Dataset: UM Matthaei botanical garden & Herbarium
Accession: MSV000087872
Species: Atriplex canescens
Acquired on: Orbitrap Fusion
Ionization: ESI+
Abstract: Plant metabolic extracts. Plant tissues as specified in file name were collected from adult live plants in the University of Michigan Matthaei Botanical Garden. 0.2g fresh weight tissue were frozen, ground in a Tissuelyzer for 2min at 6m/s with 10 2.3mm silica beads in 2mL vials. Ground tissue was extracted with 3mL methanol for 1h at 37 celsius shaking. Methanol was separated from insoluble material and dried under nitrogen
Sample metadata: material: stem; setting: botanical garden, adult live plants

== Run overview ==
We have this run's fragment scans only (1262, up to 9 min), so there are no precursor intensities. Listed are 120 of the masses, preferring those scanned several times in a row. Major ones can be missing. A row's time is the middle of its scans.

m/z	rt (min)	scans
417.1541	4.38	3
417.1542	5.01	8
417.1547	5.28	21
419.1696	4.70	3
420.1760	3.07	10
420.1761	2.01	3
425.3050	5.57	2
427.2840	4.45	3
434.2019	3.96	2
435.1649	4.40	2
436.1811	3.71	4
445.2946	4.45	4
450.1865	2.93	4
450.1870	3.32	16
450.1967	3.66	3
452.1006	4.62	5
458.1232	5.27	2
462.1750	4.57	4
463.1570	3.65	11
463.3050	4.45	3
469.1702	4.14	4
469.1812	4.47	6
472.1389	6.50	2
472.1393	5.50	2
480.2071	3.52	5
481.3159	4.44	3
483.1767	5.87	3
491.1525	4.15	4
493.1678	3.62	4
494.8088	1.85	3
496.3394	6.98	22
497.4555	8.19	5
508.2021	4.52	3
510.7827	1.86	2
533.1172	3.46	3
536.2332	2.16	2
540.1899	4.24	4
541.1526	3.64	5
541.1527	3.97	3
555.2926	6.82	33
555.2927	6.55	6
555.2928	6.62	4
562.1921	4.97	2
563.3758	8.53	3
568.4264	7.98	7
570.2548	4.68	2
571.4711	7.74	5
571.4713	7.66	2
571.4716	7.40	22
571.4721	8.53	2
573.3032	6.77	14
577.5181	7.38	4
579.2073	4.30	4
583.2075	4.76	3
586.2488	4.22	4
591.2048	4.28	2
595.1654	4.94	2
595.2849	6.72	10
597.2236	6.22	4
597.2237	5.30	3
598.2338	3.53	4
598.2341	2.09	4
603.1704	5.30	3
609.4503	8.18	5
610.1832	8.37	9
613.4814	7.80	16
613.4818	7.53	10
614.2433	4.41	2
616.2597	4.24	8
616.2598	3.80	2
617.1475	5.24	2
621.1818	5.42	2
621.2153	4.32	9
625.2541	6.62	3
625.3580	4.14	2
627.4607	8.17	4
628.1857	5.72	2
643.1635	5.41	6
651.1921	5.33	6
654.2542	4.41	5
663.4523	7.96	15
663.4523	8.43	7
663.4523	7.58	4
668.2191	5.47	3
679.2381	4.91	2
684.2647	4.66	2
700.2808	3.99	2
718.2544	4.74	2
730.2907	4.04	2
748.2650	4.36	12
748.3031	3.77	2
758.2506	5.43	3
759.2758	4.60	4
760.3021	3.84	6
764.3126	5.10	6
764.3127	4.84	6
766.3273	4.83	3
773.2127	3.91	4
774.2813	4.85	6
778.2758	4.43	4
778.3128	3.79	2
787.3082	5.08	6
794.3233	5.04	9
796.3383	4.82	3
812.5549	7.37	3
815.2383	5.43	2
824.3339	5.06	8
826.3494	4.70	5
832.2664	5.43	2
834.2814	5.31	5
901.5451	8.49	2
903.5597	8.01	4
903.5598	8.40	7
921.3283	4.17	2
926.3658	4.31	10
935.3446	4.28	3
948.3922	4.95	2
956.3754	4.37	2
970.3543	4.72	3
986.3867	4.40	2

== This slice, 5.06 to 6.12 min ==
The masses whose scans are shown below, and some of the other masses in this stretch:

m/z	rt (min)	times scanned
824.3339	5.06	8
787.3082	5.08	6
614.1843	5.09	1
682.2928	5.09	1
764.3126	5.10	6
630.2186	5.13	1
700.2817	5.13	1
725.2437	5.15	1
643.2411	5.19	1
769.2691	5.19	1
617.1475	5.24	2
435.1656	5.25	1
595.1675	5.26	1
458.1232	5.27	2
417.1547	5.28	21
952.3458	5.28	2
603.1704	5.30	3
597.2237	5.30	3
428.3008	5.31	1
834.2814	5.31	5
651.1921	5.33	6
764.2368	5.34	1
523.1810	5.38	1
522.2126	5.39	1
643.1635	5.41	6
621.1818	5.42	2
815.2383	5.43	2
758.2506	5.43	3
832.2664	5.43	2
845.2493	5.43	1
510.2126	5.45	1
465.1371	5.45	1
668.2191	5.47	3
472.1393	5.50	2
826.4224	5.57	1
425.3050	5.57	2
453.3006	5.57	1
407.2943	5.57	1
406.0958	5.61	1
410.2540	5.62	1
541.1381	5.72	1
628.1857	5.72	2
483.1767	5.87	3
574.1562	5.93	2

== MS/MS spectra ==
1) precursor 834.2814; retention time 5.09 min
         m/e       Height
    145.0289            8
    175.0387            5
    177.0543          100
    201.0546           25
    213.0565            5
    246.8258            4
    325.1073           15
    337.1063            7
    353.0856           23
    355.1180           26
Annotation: Likely formula C39H44O19 ([M+NH4]+, ion C39H48NO19+).
Annotated peaks: 355.1180 C20H19O6+; 353.0856 C16H17O9+; 337.1063 C20H17O5+; 325.1073 C19H17O5+; 201.0546 C12H9O3+; 177.0543 C10H9O3+; 175.0387 C10H7O3+; 145.0289 C9H5O2+

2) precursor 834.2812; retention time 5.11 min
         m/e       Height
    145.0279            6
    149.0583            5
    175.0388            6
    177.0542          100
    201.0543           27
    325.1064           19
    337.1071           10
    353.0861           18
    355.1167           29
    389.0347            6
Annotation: Likely formula C39H44O19 ([M+NH4]+, ion C39H48NO19+). Likely class: Lignan glycosides.
Annotated peaks: 389.0347 C14H13O13+; 355.1167 C20H19O6+; 353.0861 C16H17O9+; 337.1071 C20H17O5+; 325.1064 C19H17O5+; 201.0543 C12H9O3+; 177.0542 C10H9O3+; 175.0388 C10H7O3+; 145.0279 C9H5O2+

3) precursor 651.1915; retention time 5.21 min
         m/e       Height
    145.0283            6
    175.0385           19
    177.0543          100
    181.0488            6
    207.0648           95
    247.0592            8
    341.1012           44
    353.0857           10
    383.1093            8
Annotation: Likely formula C30H34O16 ([M+H]+, ion C30H35O16+).
Annotated peaks: 353.0857 C16H17O9+; 341.1012 C19H17O6+; 247.0592 C13H11O5+; 207.0648 C11H11O4+; 181.0488 C9H9O4+; 177.0543 C10H9O3+; 175.0385 C10H7O3+; 145.0283 C9H5O2+

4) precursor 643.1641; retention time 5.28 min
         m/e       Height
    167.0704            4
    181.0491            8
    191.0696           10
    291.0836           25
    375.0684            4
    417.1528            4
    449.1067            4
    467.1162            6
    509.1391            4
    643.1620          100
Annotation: Likely formula C29H32O15 ([M+Na]+, ion C29H32NaO15+). Likely class: Organooxygen compounds.
Annotated peaks: 643.1620 C29H32NaO15+ precursor; 467.1162 C19H24NaO12+; 449.1067 C21H21O11+; 375.0684 C16H16NaO9+; 291.0836 C13H16NaO6+; 191.0696 C11H11O3+; 181.0491 C9H9O4+; 167.0704 C9H11O3+

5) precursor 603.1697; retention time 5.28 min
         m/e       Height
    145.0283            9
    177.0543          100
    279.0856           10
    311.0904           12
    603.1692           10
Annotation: Tentative composition C29H31O14+.
Annotated peaks: 603.1692 C29H31O14+ precursor; 311.0904 C18H15O5+; 279.0856 C14H15O6+; 177.0543 C10H9O3+; 145.0283 C9H5O2+

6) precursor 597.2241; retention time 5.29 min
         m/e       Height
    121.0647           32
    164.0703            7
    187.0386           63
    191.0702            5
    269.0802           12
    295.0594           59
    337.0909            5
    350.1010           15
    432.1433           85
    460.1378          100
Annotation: Tentatively Cannabisin B, O=C(NCCc1ccc(O)cc1)C1=Cc2cc(O)c(O)cc2C(c2ccc(O)c(O)c2)C1C(=O)NCCc1ccc(O)cc1 (C34H32N2O8, [M+H]+).
Possible structures for C34H32N2O8 [M+H]+ (probability): Cannabisin B, O=C(NCCc1ccc(O)cc1)C1=Cc2cc(O)c(O)cc2C(c2ccc(O)c(O)c2)C1C(=O)NCCc1ccc(O)cc1 (0.51); O=C(C=C1c2ccc(O)c(O)c2C(c2ccc(O)c(O)c2)C1C(=O)NCCc1ccc(O)cc1)NCCc1ccc(O)cc1 (0.05); O=C(C=C1c2cc(O)c(O)cc2C(c2ccc(O)c(O)c2)C1C(=O)NCCc1ccc(O)cc1)NCCc1ccc(O)cc1 (0.04); O=C(NCCc1ccc(O)cc1)C1C(=Cc2ccc(O)c(O)c2)C(=O)N(CCc2ccc(O)cc2)C1c1ccc(O)c(O)c1 (0.03); other (0.37)
Annotated peaks: 460.1378 C26H22NO7+; 432.1433 C25H22NO6+; 350.1010 C20H16NO5+; 337.0909 C16H17O8+; 295.0594 C17H11O5+; 269.0802 C16H13O4+; 191.0702 C11H11O3+; 187.0386 C11H7O3+; 164.0703 C9H10NO2+; 121.0647 C8H9O+

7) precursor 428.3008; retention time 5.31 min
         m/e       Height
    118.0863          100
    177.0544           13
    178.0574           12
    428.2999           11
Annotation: Tentative composition C23H42NO6+.
Annotated peaks: 428.2999 C23H42NO6+ precursor; 177.0544 C10H9O3+; 118.0863 C5H12NO2+

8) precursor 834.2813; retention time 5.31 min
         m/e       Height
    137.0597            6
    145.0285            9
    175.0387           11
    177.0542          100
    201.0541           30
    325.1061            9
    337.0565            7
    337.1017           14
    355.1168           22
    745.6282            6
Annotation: Likely formula C39H44O19 ([M+NH4]+, ion C39H48NO19+).
Annotated peaks: 355.1168 C20H19O6+; 325.1061 C19H17O5+; 201.0541 C12H9O3+; 177.0542 C10H9O3+; 175.0387 C10H7O3+; 145.0285 C9H5O2+; 137.0597 C8H9O2+

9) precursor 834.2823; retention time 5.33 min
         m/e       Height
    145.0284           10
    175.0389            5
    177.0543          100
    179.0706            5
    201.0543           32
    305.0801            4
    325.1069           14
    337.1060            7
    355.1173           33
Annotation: Likely formula C39H44O19 ([M+NH4]+, ion C39H48NO19+). Likely class: Lignan glycosides.
Annotated peaks: 355.1173 C20H19O6+; 337.1060 C20H17O5+; 325.1069 C19H17O5+; 305.0801 C19H13O4+; 201.0543 C12H9O3+; 179.0706 C10H11O3+; 177.0543 C10H9O3+; 175.0389 C10H7O3+; 145.0284 C9H5O2+

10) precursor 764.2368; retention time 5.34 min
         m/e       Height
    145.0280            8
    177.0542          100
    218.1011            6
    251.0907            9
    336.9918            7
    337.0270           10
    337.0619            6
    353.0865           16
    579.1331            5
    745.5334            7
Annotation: Tentative composition C33H43NNaO18+. This ion alone may not settle the call.
Annotated peaks: 353.0865 C16H17O9+; 251.0907 C13H15O5+; 218.1011 C9H16NO5+; 177.0542 C10H9O3+; 145.0280 C9H5O2+

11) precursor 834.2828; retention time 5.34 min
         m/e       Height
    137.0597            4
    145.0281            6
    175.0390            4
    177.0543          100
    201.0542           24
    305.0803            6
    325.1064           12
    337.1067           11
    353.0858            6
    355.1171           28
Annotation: Likely formula C39H44O19 ([M+NH4]+, ion C39H48NO19+). Likely class: Lignan glycosides.
Annotated peaks: 355.1171 C20H19O6+; 353.0858 C16H17O9+; 337.1067 C20H17O5+; 325.1064 C19H17O5+; 305.0803 C19H13O4+; 201.0542 C12H9O3+; 177.0543 C10H9O3+; 175.0390 C10H7O3+; 145.0281 C9H5O2+; 137.0597 C8H9O2+

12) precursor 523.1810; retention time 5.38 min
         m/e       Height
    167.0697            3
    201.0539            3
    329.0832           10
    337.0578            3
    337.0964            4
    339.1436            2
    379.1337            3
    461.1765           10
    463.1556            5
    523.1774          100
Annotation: Likely formula C23H32O12 ([M+Na]+, ion C23H32NaO12+).
Possible structures for C23H32O12 [M+Na]+ (probability): CC=Cc1cc(OC)c(OC2OC(COC(=O)CC(C)(O)CC(=O)O)C(O)C(O)C2O)c(OC)c1 (in silico) (0.17); other (0.83)
Annotated peaks: 523.1774 C23H32NaO12+ precursor; 463.1556 C21H28NaO10+; 461.1765 C22H30NaO9+; 339.1436 C17H23O7+; 329.0832 C12H18NaO9+; 201.0539 C12H9O3+; 167.0697 C9H11O3+

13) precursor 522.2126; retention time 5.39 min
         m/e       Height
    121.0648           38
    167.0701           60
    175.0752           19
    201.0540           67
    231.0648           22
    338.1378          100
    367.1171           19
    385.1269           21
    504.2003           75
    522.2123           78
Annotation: The ion is best explained as C29H32NO8+.
Annotated peaks: 522.2123 C29H32NO8+ precursor; 504.2003 C29H30NO7+; 385.1269 C21H21O7+; 367.1171 C21H19O6+; 338.1378 C20H20NO4+; 231.0648 C13H11O4+; 201.0540 C12H9O3+; 175.0752 C11H11O2+; 167.0701 C9H11O3+; 121.0648 C8H9O+

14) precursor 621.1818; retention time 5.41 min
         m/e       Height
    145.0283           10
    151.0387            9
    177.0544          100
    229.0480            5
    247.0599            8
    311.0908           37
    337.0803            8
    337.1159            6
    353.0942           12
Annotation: Comes out with scan 4, and together they fit one molecule, C29H32O15, as [M+Na]+ there and [M+H]+ here. So this ion is probably C29H33O15+.
Annotated peaks: 311.0908 C18H15O5+; 247.0599 C13H11O5+; 177.0544 C10H9O3+; 151.0387 C8H7O3+; 145.0283 C9H5O2+

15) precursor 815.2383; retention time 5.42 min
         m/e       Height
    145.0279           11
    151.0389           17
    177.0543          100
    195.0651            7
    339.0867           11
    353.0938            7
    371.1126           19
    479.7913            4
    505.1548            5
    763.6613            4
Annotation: Likely formula C39H42O19 ([M+H]+, ion C39H43O19+).
Annotated peaks: 505.1548 C21H29O14+; 371.1126 C20H19O7+; 339.0867 C19H15O6+; 195.0651 C10H11O4+; 177.0543 C10H9O3+; 151.0389 C8H7O3+; 145.0279 C9H5O2+

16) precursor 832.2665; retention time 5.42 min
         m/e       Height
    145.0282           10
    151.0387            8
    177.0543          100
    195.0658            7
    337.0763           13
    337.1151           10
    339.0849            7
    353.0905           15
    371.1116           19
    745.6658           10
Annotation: Appears at about the same time as scan 15, and together they fit one molecule, C39H42O19, as [M+H]+ there and [M+NH4]+ here. So this ion is probably C39H46NO19+.
Annotated peaks: 371.1116 C20H19O7+; 339.0849 C19H15O6+; 337.1151 C16H19NO7+•; 337.0763 C12H17O11+; 195.0658 C10H11O4+; 177.0543 C10H9O3+; 151.0387 C8H7O3+; 145.0282 C9H5O2+

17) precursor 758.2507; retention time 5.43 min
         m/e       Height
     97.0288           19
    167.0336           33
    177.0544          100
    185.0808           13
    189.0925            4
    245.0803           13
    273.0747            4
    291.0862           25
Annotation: Likely formula C33H40O19 ([M+NH4]+, ion C33H44NO19+).
Annotated peaks: 291.0862 C15H15O6+; 273.0747 C15H13O5+; 245.0803 C14H13O4+; 185.0808 C9H13O4+; 177.0544 C10H9O3+; 167.0336 C8H7O4+; 97.0288 C5H5O2+

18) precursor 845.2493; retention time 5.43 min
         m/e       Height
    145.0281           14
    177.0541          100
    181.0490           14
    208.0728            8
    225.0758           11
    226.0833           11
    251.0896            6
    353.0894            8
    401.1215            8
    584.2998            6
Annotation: Tentative composition C40H45O20+.
Annotated peaks: 401.1215 C21H21O8+; 226.0833 C11H14O5+•; 225.0758 C11H13O5+; 181.0490 C9H9O4+; 177.0541 C10H9O3+; 145.0281 C9H5O2+

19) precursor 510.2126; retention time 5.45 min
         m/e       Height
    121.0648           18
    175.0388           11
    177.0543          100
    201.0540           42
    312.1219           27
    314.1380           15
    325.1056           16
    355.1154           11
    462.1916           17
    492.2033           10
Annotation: [M+H]+ of C28H31NO8; a weak lead is Erythro-canabisine H, COc1cc(C(O)C(CO)Oc2ccc(C=CC(=O)NCCc3ccc(O)cc3)cc2OC)ccc1O or something close to it.
Possible structures for C28H31NO8 [M+H]+ (probability): Erythro-canabisine H, COc1cc(C(O)C(CO)Oc2ccc(C=CC(=O)NCCc3ccc(O)cc3)cc2OC)ccc1O (0.44); other (0.56)
Annotated peaks: 462.1916 C27H28NO6+; 325.1056 C19H17O5+; 314.1380 C18H20NO4+; 312.1219 C18H18NO4+; 201.0540 C12H9O3+; 177.0543 C10H9O3+; 175.0388 C10H7O3+; 121.0648 C8H9O+

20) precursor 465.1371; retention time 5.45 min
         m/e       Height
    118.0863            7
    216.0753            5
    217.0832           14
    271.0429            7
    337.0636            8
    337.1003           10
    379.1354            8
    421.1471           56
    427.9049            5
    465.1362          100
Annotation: Likely formula C20H26O11 ([M+Na]+, ion C20H26NaO11+).
Possible structures for C20H26O11 [M+Na]+ (probability): CC=Cc1cc(OC)c(OC2OC(COC(=O)CC(=O)O)C(O)C(O)C2O)c(OC)c1 (in silico) (0.18); other (0.82)
Annotated peaks: 465.1362 C20H26NaO11+ precursor; 421.1471 C19H26NaO9+; 379.1354 C17H24NaO8+; 271.0429 C9H12NaO8+; 217.0832 C11H14NaO3+

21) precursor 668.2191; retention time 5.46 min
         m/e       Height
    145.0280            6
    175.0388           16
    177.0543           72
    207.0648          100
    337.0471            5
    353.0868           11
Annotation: Likely formula C30H34O16 ([M+NH4]+, ion C30H38NO16+).
Annotated peaks: 353.0868 C16H17O9+; 207.0648 C11H11O4+; 177.0543 C10H9O3+; 175.0388 C10H7O3+; 145.0280 C9H5O2+

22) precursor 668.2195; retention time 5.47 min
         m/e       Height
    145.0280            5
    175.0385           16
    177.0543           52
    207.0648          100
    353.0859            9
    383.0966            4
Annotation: Likely formula C30H34O16 ([M+NH4]+, ion C30H38NO16+).
Annotated peaks: 383.0966 C17H19O10+; 353.0859 C16H17O9+; 207.0648 C11H11O4+; 177.0543 C10H9O3+; 175.0385 C10H7O3+; 145.0280 C9H5O2+

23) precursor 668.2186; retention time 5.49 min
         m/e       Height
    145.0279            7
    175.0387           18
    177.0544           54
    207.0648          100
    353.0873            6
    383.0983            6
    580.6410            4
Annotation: Likely formula C30H34O16 ([M+NH4]+, ion C30H38NO16+).
Annotated peaks: 383.0983 C17H19O10+; 353.0873 C16H17O9+; 207.0648 C11H11O4+; 177.0544 C10H9O3+; 175.0387 C10H7O3+; 145.0279 C9H5O2+

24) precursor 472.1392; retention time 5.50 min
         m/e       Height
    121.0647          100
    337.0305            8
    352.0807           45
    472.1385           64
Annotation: Likely formula C27H21NO7 ([M+H]+, ion C27H22NO7+).
Possible structures for C27H21NO7 [M+H]+ (probability): COc1cc2cc3c(c(-c4ccc(O)c(O)c4)c2cc1O)C(=O)N(CCc1ccc(O)cc1)C3=O (0.09); COc1cc2c3c(n(CCc4ccc(O)cc4)c(=O)c2cc1OC)-c1cc2c(cc1C3=O)OCO2 (in silico) (0.03); other (0.88)
Annotated peaks: 472.1385 C27H22NO7+ precursor; 352.0807 C19H14NO6+; 121.0647 C8H9O+

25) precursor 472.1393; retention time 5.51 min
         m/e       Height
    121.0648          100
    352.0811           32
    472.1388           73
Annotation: Likely formula C27H21NO7 ([M+H]+, ion C27H22NO7+).
Possible structures for C27H21NO7 [M+H]+ (probability): COc1cc2cc3c(c(-c4ccc(O)c(O)c4)c2cc1O)C(=O)N(CCc1ccc(O)cc1)C3=O (0.09); COc1cc2c3c(n(CCc4ccc(O)cc4)c(=O)c2cc1OC)-c1cc2c(cc1C3=O)OCO2 (in silico) (0.03); other (0.88)
Annotated peaks: 472.1388 C27H22NO7+ precursor; 352.0811 C19H14NO6+; 121.0648 C8H9O+

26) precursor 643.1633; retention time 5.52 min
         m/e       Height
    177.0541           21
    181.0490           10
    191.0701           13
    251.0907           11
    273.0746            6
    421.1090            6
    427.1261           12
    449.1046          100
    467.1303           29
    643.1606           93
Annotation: Likely formula C29H32O15 ([M+Na]+, ion C29H32NaO15+).
Annotated peaks: 643.1606 C29H32NaO15+ precursor; 467.1303 C23H24NaO9+; 449.1046 C19H22NaO11+; 421.1090 C18H22NaO10+; 273.0746 C15H13O5+; 251.0907 C13H15O5+; 191.0701 C11H11O3+; 181.0490 C9H9O4+; 177.0541 C10H9O3+

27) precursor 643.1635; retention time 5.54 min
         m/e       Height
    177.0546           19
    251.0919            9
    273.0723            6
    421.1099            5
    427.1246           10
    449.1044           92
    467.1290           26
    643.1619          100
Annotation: Likely formula C29H32O15 ([M+Na]+, ion C29H32NaO15+). Likely class: Organooxygen compounds.
Annotated peaks: 643.1619 C29H32NaO15+ precursor; 449.1044 C19H22NaO11+; 427.1246 C19H23O11+; 421.1099 C18H22NaO10+; 273.0723 C13H14NaO5+; 251.0919 C13H15O5+; 177.0546 C10H9O3+

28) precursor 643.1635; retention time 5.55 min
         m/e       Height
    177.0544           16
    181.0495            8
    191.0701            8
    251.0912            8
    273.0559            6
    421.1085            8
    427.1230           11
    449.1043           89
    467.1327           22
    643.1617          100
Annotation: Likely formula C29H32O15 ([M+Na]+, ion C29H32NaO15+).
Annotated peaks: 643.1617 C29H32NaO15+ precursor; 467.1327 C25H23O9+; 449.1043 C19H22NaO11+; 427.1230 C19H23O11+; 251.0912 C13H15O5+; 191.0701 C11H11O3+; 181.0495 C9H9O4+; 177.0544 C10H9O3+

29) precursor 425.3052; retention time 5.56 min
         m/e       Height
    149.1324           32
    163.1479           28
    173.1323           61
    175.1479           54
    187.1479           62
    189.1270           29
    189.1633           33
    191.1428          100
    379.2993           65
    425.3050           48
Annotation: The ion is C28H41O3+.
Annotated peaks: 425.3050 C28H41O3+ precursor; 379.2993 C27H39O+; 191.1428 C13H19O+; 189.1633 C14H21+; 189.1270 C13H17O+; 187.1479 C14H19+; 175.1479 C13H19+; 173.1323 C13H17+; 163.1479 C12H19+; 149.1324 C11H17+

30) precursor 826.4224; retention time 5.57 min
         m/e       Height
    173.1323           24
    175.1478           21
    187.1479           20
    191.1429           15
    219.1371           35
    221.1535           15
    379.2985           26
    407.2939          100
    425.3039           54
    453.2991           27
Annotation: Likely formula C41H60O16 ([M+NH4]+, ion C41H64NO16+).
Annotated peaks: 453.2991 C29H41O4+; 425.3039 C28H41O3+; 407.2939 C28H39O2+; 379.2985 C27H39O+; 221.1535 C14H21O2+; 219.1371 C14H19O2+; 191.1429 C13H19O+; 187.1479 C14H19+; 175.1478 C13H19+; 173.1323 C13H17+

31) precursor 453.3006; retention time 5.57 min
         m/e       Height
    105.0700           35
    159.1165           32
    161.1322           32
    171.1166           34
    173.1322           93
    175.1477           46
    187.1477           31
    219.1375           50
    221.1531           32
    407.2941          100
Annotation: The ion is C29H41O4+.
Annotated peaks: 407.2941 C28H39O2+; 221.1531 C14H21O2+; 219.1375 C14H19O2+; 187.1477 C14H19+; 175.1477 C13H19+; 173.1322 C13H17+; 171.1166 C13H15+; 161.1322 C12H17+; 159.1165 C12H15+; 105.0700 C8H9+

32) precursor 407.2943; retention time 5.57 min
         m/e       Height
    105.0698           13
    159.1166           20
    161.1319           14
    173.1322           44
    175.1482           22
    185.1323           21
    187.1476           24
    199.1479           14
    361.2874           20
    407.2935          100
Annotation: The ion is C28H39O2+.
Annotated peaks: 407.2935 C28H39O2+ precursor; 361.2874 C27H37+; 199.1479 C15H19+; 187.1476 C14H19+; 185.1323 C14H17+; 175.1482 C13H19+; 173.1322 C13H17+; 161.1319 C12H17+; 159.1166 C12H15+; 105.0698 C8H9+

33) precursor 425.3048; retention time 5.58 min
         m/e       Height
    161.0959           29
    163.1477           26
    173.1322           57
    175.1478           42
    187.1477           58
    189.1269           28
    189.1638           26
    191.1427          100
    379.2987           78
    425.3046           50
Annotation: The ion is C28H41O3+.
Annotated peaks: 425.3046 C28H41O3+ precursor; 379.2987 C27H39O+; 191.1427 C13H19O+; 189.1638 C14H21+; 189.1269 C13H17O+; 187.1477 C14H19+; 175.1478 C13H19+; 173.1322 C13H17+; 163.1477 C12H19+; 161.0959 C11H13O+

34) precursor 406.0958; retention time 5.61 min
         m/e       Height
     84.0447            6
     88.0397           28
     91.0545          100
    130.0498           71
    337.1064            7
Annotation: Small ions: 130.0498 C5H8NO3+, 91.0545 C7H7+, 88.0397 C3H6NO2+, 84.0447 C4H6NO+. Commonly read as 91.0545 (benzyl or tropylium), though other structures fit. Ranked ion formulas (unconfirmed): C19H20NO7S+ 0.26. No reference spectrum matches.

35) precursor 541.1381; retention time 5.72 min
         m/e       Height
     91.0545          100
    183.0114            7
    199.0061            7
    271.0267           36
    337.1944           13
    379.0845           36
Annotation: Precursor loses C6H10O5 to 379.0845. Small ions: 91.0545 C7H7+. Commonly read as 91.0545 (benzyl or tropylium), though other structures fit. No formula scored well. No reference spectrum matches.

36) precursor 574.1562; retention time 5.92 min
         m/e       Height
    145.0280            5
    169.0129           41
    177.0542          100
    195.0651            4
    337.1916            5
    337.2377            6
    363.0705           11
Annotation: Tentative composition C27H28NO13+.
Annotated peaks: 363.0705 C17H15O9+; 195.0651 C10H11O4+; 177.0542 C10H9O3+; 169.0129 C7H5O5+; 145.0280 C9H5O2+

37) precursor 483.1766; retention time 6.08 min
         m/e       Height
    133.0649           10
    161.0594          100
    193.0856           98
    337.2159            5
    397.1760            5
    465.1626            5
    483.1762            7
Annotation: Ranked ion formulas (unconfirmed): C25H27N2O8+ 0.37. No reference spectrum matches.

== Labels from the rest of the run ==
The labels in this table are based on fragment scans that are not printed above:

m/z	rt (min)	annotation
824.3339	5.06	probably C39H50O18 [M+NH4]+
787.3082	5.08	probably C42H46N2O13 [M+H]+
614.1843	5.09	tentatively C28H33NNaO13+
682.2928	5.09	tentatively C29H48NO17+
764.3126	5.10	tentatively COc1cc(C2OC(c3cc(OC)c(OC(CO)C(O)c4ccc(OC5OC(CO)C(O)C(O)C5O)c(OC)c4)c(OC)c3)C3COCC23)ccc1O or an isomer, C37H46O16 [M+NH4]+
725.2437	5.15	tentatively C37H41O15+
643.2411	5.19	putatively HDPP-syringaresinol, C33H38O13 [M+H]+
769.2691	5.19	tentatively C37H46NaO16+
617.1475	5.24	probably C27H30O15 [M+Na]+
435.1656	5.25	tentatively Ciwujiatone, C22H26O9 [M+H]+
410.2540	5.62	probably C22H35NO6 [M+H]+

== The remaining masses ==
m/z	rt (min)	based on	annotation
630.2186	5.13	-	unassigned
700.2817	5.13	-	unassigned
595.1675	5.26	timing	probably [M+H]+ of the molecule that gives 617.1475 (C27H30O15)
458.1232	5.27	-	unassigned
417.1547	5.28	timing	probably [M+H-H2O]+ of the molecule that gives 435.1656 (tentatively Ciwujiatone)
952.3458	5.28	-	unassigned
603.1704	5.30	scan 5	tentatively C29H31O14+
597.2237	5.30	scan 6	tentatively Cannabisin B, C34H32N2O8 [M+H]+
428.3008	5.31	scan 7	tentatively C23H42NO6+
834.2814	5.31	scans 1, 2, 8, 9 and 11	probably C39H44O19 [M+NH4]+
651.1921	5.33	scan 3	probably C30H34O16 [M+H]+
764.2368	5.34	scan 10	tentatively C33H43NNaO18+
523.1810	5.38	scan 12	probably C23H32O12 [M+Na]+
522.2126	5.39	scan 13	C29H32NO8+
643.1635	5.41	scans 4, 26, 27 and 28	probably C29H32O15 [M+Na]+
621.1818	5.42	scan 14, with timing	probably [M+H]+ of the molecule that gives 643.1635 (C29H32O15)
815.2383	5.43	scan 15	probably C39H42O19 [M+H]+
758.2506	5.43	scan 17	probably C33H40O19 [M+NH4]+
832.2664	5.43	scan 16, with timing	probably [M+NH4]+ of the molecule that gives 815.2383 (C39H42O19)
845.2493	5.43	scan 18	tentatively C40H45O20+
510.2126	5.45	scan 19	tentatively Erythro-canabisine H or an isomer, C28H31NO8 [M+H]+
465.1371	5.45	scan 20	probably C20H26O11 [M+Na]+
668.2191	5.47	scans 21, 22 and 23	probably C30H34O16 [M+NH4]+
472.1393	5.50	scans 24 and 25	probably C27H21NO7 [M+H]+
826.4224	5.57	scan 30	probably C41H60O16 [M+NH4]+
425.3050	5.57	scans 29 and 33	C28H41O3+
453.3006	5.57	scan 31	C29H41O4+
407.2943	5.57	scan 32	C28H39O2+
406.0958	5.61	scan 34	unassigned
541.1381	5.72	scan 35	unassigned
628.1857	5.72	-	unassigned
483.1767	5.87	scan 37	unassigned
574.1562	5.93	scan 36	tentatively C27H28NO13+

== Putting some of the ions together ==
- At 5.24 min, 2 masses probably come from one molecule, C27H30O15: 617.1475 [M+Na]+ and 595.1675 [M+H]+.
- At 5.25 min, 2 masses probably come from one molecule, tentatively Ciwujiatone (C22H26O9): 435.1656 [M+H]+ and 417.1547 [M+H-H2O]+.
- At 5.41 min, 2 masses probably come from one molecule, C29H32O15: 643.1635 [M+Na]+ and 621.1818 [M+H]+.
- At 5.43 min, 2 masses probably come from one molecule, C39H42O19: 815.2383 [M+H]+ and 832.2664 [M+NH4]+.